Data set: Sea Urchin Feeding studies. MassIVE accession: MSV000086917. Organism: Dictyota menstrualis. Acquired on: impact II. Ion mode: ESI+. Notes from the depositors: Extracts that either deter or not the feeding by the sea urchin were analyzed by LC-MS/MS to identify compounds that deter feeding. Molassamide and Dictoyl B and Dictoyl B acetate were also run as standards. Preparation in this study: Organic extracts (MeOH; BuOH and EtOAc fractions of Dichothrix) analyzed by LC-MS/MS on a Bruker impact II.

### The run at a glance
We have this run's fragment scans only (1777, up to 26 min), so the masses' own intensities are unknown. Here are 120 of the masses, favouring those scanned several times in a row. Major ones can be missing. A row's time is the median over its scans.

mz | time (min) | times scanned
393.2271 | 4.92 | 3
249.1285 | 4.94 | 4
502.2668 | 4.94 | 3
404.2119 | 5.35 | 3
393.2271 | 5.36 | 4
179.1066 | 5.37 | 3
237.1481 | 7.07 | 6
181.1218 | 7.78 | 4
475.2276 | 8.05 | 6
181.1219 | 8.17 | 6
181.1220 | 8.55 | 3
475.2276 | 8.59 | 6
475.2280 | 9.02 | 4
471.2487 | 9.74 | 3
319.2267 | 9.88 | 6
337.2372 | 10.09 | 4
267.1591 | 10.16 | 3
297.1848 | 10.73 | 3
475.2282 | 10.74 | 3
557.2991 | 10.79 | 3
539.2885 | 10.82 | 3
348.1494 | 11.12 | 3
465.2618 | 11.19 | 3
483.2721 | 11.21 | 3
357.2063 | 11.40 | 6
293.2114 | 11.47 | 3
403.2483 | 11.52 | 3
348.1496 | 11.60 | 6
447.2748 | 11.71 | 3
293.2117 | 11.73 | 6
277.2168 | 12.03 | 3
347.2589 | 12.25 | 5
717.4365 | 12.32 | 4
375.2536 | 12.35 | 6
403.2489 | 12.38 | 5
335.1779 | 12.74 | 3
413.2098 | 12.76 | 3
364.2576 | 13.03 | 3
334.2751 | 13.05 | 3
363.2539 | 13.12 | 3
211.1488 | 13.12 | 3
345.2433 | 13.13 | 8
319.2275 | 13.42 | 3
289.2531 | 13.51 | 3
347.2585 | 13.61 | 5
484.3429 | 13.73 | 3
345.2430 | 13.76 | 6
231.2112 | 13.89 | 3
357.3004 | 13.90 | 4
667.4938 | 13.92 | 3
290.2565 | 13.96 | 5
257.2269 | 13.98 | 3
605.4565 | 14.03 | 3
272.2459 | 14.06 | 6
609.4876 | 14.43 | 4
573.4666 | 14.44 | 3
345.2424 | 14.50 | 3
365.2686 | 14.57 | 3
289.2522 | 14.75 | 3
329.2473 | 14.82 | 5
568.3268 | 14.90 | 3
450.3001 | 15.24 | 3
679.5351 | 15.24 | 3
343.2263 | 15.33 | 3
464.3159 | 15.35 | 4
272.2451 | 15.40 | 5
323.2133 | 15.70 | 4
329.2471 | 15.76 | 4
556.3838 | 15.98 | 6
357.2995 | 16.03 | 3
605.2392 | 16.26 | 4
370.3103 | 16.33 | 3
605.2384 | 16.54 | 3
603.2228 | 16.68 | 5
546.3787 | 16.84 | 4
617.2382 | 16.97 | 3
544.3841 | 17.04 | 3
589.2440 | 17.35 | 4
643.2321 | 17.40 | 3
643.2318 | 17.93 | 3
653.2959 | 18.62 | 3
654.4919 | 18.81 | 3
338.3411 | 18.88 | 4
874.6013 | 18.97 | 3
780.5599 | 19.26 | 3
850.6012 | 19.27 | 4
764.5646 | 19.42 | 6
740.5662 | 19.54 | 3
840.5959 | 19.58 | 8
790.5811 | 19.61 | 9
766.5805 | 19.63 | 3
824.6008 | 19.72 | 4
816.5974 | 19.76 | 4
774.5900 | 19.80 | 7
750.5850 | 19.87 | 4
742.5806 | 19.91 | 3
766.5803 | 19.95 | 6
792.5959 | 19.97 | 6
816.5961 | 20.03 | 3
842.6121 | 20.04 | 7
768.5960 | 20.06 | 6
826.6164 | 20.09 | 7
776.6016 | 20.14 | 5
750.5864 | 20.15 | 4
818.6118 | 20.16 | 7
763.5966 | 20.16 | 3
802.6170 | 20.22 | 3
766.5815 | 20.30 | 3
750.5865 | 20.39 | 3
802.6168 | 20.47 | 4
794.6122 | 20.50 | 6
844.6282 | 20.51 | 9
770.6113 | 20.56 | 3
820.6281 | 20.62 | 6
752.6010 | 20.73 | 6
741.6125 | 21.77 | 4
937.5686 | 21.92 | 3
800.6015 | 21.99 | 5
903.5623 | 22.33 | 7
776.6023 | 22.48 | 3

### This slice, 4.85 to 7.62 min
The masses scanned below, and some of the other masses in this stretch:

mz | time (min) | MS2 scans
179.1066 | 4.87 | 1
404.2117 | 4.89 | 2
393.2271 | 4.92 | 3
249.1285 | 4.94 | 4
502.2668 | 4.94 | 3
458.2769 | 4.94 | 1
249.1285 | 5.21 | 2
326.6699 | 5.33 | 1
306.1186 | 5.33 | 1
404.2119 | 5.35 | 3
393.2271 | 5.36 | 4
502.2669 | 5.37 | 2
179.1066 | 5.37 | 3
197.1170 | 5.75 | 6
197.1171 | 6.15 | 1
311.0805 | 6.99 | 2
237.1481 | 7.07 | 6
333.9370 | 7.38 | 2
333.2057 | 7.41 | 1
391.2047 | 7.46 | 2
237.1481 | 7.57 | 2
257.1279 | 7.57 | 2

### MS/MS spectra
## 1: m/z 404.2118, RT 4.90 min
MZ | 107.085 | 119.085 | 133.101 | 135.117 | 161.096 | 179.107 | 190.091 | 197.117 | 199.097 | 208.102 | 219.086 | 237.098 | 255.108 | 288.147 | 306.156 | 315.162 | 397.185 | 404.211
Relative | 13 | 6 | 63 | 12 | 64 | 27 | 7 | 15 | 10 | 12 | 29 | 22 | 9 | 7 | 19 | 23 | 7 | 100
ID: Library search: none. No confident formula. Fragments with one fitting formula: 135.117 C10H15+, 119.085 C9H11+, 107.085 C8H11+.

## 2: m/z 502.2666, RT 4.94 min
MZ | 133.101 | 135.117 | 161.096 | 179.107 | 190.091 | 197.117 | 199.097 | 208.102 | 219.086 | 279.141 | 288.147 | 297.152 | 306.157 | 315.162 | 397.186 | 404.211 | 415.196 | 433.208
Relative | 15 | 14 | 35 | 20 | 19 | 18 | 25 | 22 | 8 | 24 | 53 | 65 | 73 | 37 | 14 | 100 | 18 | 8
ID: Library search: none. No confident formula. Fragments with one fitting formula: 135.117 C10H15+.

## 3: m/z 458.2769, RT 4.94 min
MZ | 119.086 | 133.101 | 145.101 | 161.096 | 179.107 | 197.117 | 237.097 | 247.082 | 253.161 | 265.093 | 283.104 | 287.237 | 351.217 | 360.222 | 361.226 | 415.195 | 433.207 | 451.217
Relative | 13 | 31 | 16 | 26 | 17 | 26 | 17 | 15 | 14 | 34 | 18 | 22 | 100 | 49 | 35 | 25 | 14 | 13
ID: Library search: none. No confident formula. Fragments with one fitting formula: 119.086 C9H11+.

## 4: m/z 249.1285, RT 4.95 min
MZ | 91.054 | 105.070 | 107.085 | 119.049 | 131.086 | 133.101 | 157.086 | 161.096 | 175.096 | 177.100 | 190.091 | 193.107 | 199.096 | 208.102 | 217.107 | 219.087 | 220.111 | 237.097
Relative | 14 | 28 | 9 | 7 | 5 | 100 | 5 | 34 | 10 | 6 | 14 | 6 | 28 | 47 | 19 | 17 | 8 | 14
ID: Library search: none. No confident formula. Fragments with one fitting formula: 105.070 C8H9+, 91.054 C7H7+.

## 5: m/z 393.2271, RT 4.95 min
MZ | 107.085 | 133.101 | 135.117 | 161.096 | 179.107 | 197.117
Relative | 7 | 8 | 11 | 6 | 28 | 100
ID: Ion formula C22H33O6+; adduct and structure open.
Annotated peaks:
m/z 197.117 C11H17O3+ loss of C11H16O3
m/z 179.107 C11H15O2+
m/z 161.096 C11H13O+
m/z 135.117 C10H15+
m/z 107.085 C8H11+

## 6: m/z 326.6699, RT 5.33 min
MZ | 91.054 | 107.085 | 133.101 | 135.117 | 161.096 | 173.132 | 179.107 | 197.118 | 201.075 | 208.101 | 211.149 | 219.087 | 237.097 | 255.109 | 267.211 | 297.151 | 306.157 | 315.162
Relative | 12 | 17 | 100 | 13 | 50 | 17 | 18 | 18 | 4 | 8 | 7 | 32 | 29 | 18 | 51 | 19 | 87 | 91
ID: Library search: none. No confident formula. Fragments with one fitting formula: 107.085 C8H11+, 91.054 C7H7+.

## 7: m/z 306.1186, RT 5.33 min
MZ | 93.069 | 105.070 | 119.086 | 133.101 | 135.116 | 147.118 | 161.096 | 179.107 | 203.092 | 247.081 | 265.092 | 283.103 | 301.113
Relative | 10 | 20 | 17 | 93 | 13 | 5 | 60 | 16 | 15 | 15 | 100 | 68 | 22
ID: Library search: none. No confident formula. Fragments with one fitting formula: 105.070 C8H9+, 93.069 C7H9+.

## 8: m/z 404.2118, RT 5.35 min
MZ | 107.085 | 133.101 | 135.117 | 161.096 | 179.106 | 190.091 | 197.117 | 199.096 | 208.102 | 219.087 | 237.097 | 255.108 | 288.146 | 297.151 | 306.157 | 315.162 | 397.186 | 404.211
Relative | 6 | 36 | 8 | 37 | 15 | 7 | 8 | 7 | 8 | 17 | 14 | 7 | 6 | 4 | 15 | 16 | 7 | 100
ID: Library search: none. No confident formula. Fragments with one fitting formula: 135.117 C10H15+, 107.085 C8H11+.

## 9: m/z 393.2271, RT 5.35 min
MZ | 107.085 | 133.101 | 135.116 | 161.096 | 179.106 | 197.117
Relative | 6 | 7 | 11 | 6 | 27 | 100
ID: Ion formula C22H33O6+; adduct and structure open.
Annotated peaks:
m/z 197.117 C11H17O3+ loss of C11H16O3
m/z 179.106 C11H15O2+
m/z 161.096 C11H13O+
m/z 135.116 C10H15+
m/z 107.085 C8H11+

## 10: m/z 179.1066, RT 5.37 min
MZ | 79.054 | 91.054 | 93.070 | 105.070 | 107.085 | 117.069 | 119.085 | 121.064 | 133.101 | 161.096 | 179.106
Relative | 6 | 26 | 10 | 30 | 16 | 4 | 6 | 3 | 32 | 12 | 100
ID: Ion formula C11H15O2+; adduct and structure open.
Annotated peaks:
m/z 179.106 precursor
m/z 161.096 C11H13O+ loss of H2O
m/z 121.064 C8H9O+ loss of C3H6O
m/z 119.085 C9H11+ loss of C2H4O2
m/z 117.069 C9H9+ loss of C2H6O2
m/z 107.085 C8H11+ loss of C3H4O2
m/z 105.070 C8H9+ loss of C3H6O2
m/z 93.070 C7H9+ loss of C4H6O2
m/z 91.054 C7H7+ loss of C4H8O2
m/z 79.054 C6H7+ loss of C5H8O2

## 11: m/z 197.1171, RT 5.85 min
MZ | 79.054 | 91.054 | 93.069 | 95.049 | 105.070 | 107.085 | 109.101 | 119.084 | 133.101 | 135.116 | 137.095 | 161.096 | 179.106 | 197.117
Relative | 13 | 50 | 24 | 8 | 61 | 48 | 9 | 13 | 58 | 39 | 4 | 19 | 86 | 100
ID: Ion C11H17O3+, likely [M+H]+ of C11H16O3; structure open.
Candidates for C11H16O3 [M+H]+, with the chance of each:
Loliolide, CC1(C)CC(O)CC2(C)OC(=O)C=C12, p=0.49
2-hydroxy-8-methyl-10-oxatricyclo[5.4.0.04,8]undecan-9-one, CC12C(=O)OCC3C(O)CC1CCC32, p=0.08
8-hydroxy-5,5-dimethyl-4-oxatricyclo[5.2.1.02,6]decan-3-one, CC1(C)OC(=O)C2C3CC(O)C(C3)C21, p=0.06
CC(C)(O)C1C2CC3OC(=O)C1C3C2, p=0.03
something else, p=0.34
Annotated peaks:
m/z 197.117 precursor
m/z 179.106 C11H15O2+ loss of H2O
m/z 161.096 C11H13O+ loss of 2 H2O
m/z 137.095 C9H13O+ loss of C2H4O2
m/z 135.116 C10H15+ loss of CH2O3
m/z 119.084 C9H11+ loss of C2H6O3
m/z 109.101 C8H13+ loss of C3H4O3
m/z 107.085 C8H11+ loss of C3H6O3
m/z 105.070 C8H9+ loss of C3H8O3
m/z 95.049 C6H7O+ loss of C5H10O2
m/z 93.069 C7H9+ loss of C4H8O3
m/z 91.054 C7H7+ loss of C4H10O3
m/z 79.054 C6H7+ loss of C5H10O3

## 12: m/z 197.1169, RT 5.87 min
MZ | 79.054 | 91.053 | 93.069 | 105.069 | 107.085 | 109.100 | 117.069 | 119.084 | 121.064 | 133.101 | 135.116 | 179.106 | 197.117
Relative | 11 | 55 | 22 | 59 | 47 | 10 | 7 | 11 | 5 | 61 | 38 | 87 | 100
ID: Level 3: C11H16O3 | [M+H]+ | Loliolide or isomer | CC1(C)CC(O)CC2(C)OC(=O)C=C12.
Annotated peaks:
m/z 197.117 precursor
m/z 179.106 C11H15O2+ loss of H2O
m/z 135.116 C10H15+ loss of CH2O3
m/z 121.064 C8H9O+ loss of C3H8O2
m/z 119.084 C9H11+ loss of C2H6O3
m/z 109.100 C8H13+ loss of C3H4O3
m/z 107.085 C8H11+ loss of C3H6O3
m/z 105.069 C8H9+ loss of C3H8O3
m/z 93.069 C7H9+ loss of C4H8O3
m/z 91.053 C7H7+ loss of C4H10O3
m/z 79.054 C6H7+ loss of C5H10O3

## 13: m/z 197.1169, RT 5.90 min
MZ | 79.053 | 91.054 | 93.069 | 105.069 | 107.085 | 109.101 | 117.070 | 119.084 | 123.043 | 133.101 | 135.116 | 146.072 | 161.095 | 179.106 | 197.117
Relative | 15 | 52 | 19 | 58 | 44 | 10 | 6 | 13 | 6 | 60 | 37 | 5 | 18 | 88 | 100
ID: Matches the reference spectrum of Loliolide. Formula C11H16O3, ion [M+H]+, structure CC1(C)CC(O)CC2(C)OC(=O)C=C12.
Annotated peaks:
m/z 197.117 precursor
m/z 179.106 C11H15O2+ loss of H2O
m/z 161.095 C11H13O+ loss of 2 H2O
m/z 135.116 C10H15+ loss of CH2O3
m/z 123.043 C7H7O2+ loss of C4H10O
m/z 119.084 C9H11+ loss of C2H6O3
m/z 109.101 C8H13+ loss of C3H4O3
m/z 107.085 C8H11+ loss of C3H6O3
m/z 105.069 C8H9+ loss of C3H8O3
m/z 93.069 C7H9+ loss of C4H8O3
m/z 91.054 C7H7+ loss of C4H10O3
m/z 79.053 C6H7+ loss of C5H10O3

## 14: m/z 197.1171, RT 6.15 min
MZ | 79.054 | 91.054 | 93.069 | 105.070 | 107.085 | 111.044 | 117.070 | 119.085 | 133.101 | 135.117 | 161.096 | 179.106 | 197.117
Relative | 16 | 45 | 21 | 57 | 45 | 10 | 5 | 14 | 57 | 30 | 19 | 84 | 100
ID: [M+H]+ of C11H16O3. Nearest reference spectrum Loliolide, CC1(C)CC(O)CC2(C)OC(=O)C=C12; the fit is partial, so an isomer is as likely.
Annotated peaks:
m/z 197.117 precursor
m/z 179.106 C11H15O2+ loss of H2O
m/z 161.096 C11H13O+ loss of 2 H2O
m/z 135.117 C10H15+ loss of CH2O3
m/z 119.085 C9H11+ loss of C2H6O3
m/z 107.085 C8H11+ loss of C3H6O3
m/z 105.070 C8H9+ loss of C3H8O3
m/z 93.069 C7H9+ loss of C4H8O3
m/z 91.054 C7H7+ loss of C4H10O3
m/z 79.054 C6H7+ loss of C5H10O3

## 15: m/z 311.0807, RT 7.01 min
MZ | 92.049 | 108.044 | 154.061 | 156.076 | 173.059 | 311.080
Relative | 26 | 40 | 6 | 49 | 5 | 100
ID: [M+H]+ of Sulfadimethoxine (C12H14N4O4S); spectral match. COc1cc(NS(=O)(=O)c2ccc(N)cc2)nc(OC)n1.
Annotated peaks:
m/z 311.080 precursor
m/z 156.076 C6H10N3O2+ (piece *Nc1cc(OC)nc(OC)n1)
m/z 154.061 C6H8N3O2+ (piece *Nc1cc(OC)nc(OC)n1)
m/z 108.044 C6H6NO+
m/z 92.049 C6H6N+ (piece *c1ccc(N)cc1)

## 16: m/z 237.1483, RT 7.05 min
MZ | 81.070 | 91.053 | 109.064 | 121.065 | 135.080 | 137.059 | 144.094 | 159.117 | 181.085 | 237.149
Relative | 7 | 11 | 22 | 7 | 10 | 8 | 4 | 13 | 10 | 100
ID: Ion formula C14H21O3+; adduct and structure open.
Annotated peaks:
m/z 237.149 precursor
m/z 181.085 C10H13O3+ loss of C4H8
m/z 144.094 C11H12+•
m/z 137.059 C8H9O2+ loss of C6H12O
m/z 135.080 C9H11O+ loss of C5H10O2
m/z 121.065 C8H9O+ loss of C6H12O2
m/z 109.064 C7H9O+ loss of C7H12O2
m/z 91.053 C7H7+ loss of C7H14O3
m/z 81.070 C6H9+ loss of C8H12O3

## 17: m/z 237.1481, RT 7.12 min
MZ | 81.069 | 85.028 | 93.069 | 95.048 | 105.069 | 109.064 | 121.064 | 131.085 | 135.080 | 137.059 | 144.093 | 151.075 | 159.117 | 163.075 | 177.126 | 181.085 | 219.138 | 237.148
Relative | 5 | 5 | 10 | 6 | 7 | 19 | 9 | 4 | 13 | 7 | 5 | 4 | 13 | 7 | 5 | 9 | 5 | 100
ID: Ion formula C14H21O3+; adduct and structure open.
Annotated peaks:
m/z 237.148 precursor
m/z 219.138 C14H19O2+ loss of H2O
m/z 181.085 C10H13O3+ loss of C4H8
m/z 177.126 C12H17O+ loss of C2H4O2
m/z 163.075 C10H11O2+ loss of C4H10O
m/z 151.075 C9H11O2+ loss of C5H10O
m/z 144.093 C11H12+•
m/z 137.059 C8H9O2+ loss of C6H12O
m/z 135.080 C9H11O+ loss of C5H10O2
m/z 121.064 C8H9O+ loss of C6H12O2
m/z 109.064 C7H9O+ loss of C7H12O2
m/z 105.069 C8H9+ loss of C6H12O3
m/z 95.048 C6H7O+ loss of C8H14O2
m/z 93.069 C7H9+ loss of C7H12O3
m/z 85.028 C4H5O2+ loss of C10H16O
m/z 81.069 C6H9+ loss of C8H12O3

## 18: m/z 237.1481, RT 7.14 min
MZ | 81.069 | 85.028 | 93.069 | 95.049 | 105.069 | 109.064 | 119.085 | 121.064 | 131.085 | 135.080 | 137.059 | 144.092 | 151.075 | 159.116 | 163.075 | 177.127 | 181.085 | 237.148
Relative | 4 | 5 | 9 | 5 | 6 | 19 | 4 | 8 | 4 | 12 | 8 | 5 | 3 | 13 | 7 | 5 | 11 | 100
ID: Ion C14H21O3+, likely [M+H]+ of C14H20O3; structure open.
Annotated peaks:
m/z 237.148 precursor
m/z 181.085 C10H13O3+ loss of C4H8
m/z 177.127 C12H17O+ loss of C2H4O2
m/z 163.075 C10H11O2+ loss of C4H10O
m/z 151.075 C9H11O2+ loss of C5H10O
m/z 144.092 C11H12+•
m/z 137.059 C8H9O2+ loss of C6H12O
m/z 135.080 C9H11O+ loss of C5H10O2
m/z 121.064 C8H9O+ loss of C6H12O2
m/z 119.085 C9H11+ loss of C5H10O3
m/z 109.064 C7H9O+ loss of C7H12O2
m/z 105.069 C8H9+ loss of C6H12O3
m/z 95.049 C6H7O+ loss of C8H14O2
m/z 93.069 C7H9+ loss of C7H12O3
m/z 85.028 C4H5O2+ loss of C10H16O
m/z 81.069 C6H9+ loss of C8H12O3

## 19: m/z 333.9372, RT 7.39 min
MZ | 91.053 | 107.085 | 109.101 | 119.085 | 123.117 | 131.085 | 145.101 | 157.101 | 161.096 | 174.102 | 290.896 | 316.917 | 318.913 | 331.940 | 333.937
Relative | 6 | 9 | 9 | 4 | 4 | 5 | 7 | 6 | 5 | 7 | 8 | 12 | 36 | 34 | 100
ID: Likely inorganic or metal-containing ion.

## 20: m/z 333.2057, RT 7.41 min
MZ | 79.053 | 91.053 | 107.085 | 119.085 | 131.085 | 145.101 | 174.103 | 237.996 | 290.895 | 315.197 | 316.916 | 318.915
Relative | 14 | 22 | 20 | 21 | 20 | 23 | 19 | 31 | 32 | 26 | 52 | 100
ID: Ion formula C20H29O4+; adduct and structure open.

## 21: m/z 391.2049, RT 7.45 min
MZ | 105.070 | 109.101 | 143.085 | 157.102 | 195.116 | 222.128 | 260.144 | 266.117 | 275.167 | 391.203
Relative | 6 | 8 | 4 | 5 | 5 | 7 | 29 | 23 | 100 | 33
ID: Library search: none. Formula candidates: C21H31N2O3S+ 0.42. Fragments with one fitting formula: 109.101 C8H13+, 105.070 C8H9+.

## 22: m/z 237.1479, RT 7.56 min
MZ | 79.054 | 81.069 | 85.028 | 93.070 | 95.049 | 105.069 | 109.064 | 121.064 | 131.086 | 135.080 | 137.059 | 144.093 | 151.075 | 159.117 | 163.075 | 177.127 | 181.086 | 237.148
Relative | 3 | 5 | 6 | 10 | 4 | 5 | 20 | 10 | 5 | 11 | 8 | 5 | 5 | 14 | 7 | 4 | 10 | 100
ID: Ion C14H21O3+, likely [M+H]+ of C14H20O3; structure open.
Annotated peaks:
m/z 237.148 precursor
m/z 181.086 C10H13O3+ loss of C4H8
m/z 177.127 C12H17O+ loss of C2H4O2
m/z 163.075 C10H11O2+ loss of C4H10O
m/z 151.075 C9H11O2+ loss of C5H10O
m/z 144.093 C11H12+•
m/z 137.059 C8H9O2+ loss of C6H12O
m/z 135.080 C9H11O+ loss of C5H10O2
m/z 121.064 C8H9O+ loss of C6H12O2
m/z 109.064 C7H9O+ loss of C7H12O2
m/z 105.069 C8H9+ loss of C6H12O3
m/z 95.049 C6H7O+ loss of C8H14O2
m/z 93.070 C7H9+ loss of C7H12O3
m/z 85.028 C4H5O2+ loss of C10H16O
m/z 81.069 C6H9+ loss of C8H12O3
m/z 79.054 C6H7+ loss of C8H14O3

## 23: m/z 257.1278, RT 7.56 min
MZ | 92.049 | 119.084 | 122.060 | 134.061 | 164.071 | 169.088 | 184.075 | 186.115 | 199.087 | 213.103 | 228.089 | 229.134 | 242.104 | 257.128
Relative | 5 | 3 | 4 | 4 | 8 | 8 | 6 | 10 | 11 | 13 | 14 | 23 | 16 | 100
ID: Ion formula C15H17N2O2+; adduct and structure open.
Annotated peaks:
m/z 257.128 precursor
m/z 242.104 C14H14N2O2+•
m/z 229.134 C14H17N2O+ loss of CO
m/z 228.089 C13H12N2O2+•
m/z 213.103 C13H13N2O+ loss of C2H4O
m/z 199.087 C12H11N2O+ loss of C3H6O
m/z 186.115 C12H14N2+•
m/z 184.075 C12H10NO+ loss of C3H7NO
m/z 164.071 C9H10NO2+ loss of C6H7N
m/z 134.061 C8H8NO+ loss of C7H9NO
m/z 122.060 C7H8NO+ loss of C8H9NO
m/z 119.084 C9H11+ loss of C6H6N2O2
m/z 92.049 C6H6N+ loss of C9H11NO2

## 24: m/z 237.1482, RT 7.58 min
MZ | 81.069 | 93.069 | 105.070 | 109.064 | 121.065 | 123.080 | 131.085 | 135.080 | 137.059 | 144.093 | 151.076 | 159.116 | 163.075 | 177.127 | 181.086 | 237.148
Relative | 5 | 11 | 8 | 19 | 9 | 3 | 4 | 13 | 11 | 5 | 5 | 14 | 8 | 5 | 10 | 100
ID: Ion formula C14H21O3+; adduct and structure open.
Annotated peaks:
m/z 237.148 precursor
m/z 181.086 C10H13O3+ loss of C4H8
m/z 177.127 C12H17O+ loss of C2H4O2
m/z 163.075 C10H11O2+ loss of C4H10O
m/z 151.076 C9H11O2+ loss of C5H10O
m/z 144.093 C11H12+•
m/z 137.059 C8H9O2+ loss of C6H12O
m/z 135.080 C9H11O+ loss of C5H10O2
m/z 123.080 C8H11O+ loss of C6H10O2
m/z 121.065 C8H9O+ loss of C6H12O2
m/z 109.064 C7H9O+ loss of C7H12O2
m/z 105.070 C8H9+ loss of C6H12O3
m/z 93.069 C7H9+ loss of C7H12O3
m/z 81.069 C6H9+ loss of C8H12O3

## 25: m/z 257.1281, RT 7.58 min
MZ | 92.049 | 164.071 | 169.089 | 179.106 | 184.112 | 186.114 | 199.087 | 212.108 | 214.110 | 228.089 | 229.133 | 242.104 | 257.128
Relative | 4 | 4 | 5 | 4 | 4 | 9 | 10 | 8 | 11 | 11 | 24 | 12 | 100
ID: Ion formula C15H17N2O2+; adduct and structure open.
Annotated peaks:
m/z 257.128 precursor
m/z 242.104 C14H14N2O2+•
m/z 229.133 C14H17N2O+ loss of CO
m/z 228.089 C13H12N2O2+•
m/z 214.110 C13H14N2O+•
m/z 199.087 C12H11N2O+ loss of C3H6O
m/z 186.114 C12H14N2+•
m/z 184.112 C13H14N+ loss of C2H3NO2
m/z 179.106 C11H15O2+ loss of C4H2N2
m/z 164.071 C9H10NO2+ loss of C6H7N
m/z 92.049 C6H6N+ loss of C9H11NO2

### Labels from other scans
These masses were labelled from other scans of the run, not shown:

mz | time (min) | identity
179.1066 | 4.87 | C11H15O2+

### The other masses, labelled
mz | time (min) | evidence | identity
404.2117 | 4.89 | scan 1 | not assigned
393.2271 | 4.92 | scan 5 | C22H33O6+
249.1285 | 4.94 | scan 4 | not assigned
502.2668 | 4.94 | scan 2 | not assigned
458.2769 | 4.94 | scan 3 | not assigned
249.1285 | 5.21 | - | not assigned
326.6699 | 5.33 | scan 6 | not assigned
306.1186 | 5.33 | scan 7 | not assigned
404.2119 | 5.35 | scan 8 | not assigned
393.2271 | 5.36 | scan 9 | C22H33O6+
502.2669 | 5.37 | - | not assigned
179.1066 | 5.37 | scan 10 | C11H15O2+
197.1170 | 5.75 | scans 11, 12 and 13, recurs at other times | putatively Loliolide, C11H16O3 [M+H]+ (perhaps background, or a peak's tail)
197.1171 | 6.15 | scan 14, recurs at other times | tentatively Loliolide or an isomer, C11H16O3 [M+H]+ (perhaps background, or a peak's tail)
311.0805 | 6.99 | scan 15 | putatively Sulfadimethoxine, C12H14N4O4S [M+H]+, often an added standard
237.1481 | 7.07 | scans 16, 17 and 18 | probably C14H20O3 [M+H]+
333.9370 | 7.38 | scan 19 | probably an inorganic or metal-containing ion
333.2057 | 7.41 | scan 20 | probably C20H29O4+
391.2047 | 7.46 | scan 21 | not assigned
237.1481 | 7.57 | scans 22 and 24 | probably C14H20O3 [M+H]+
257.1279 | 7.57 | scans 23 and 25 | C15H17N2O2+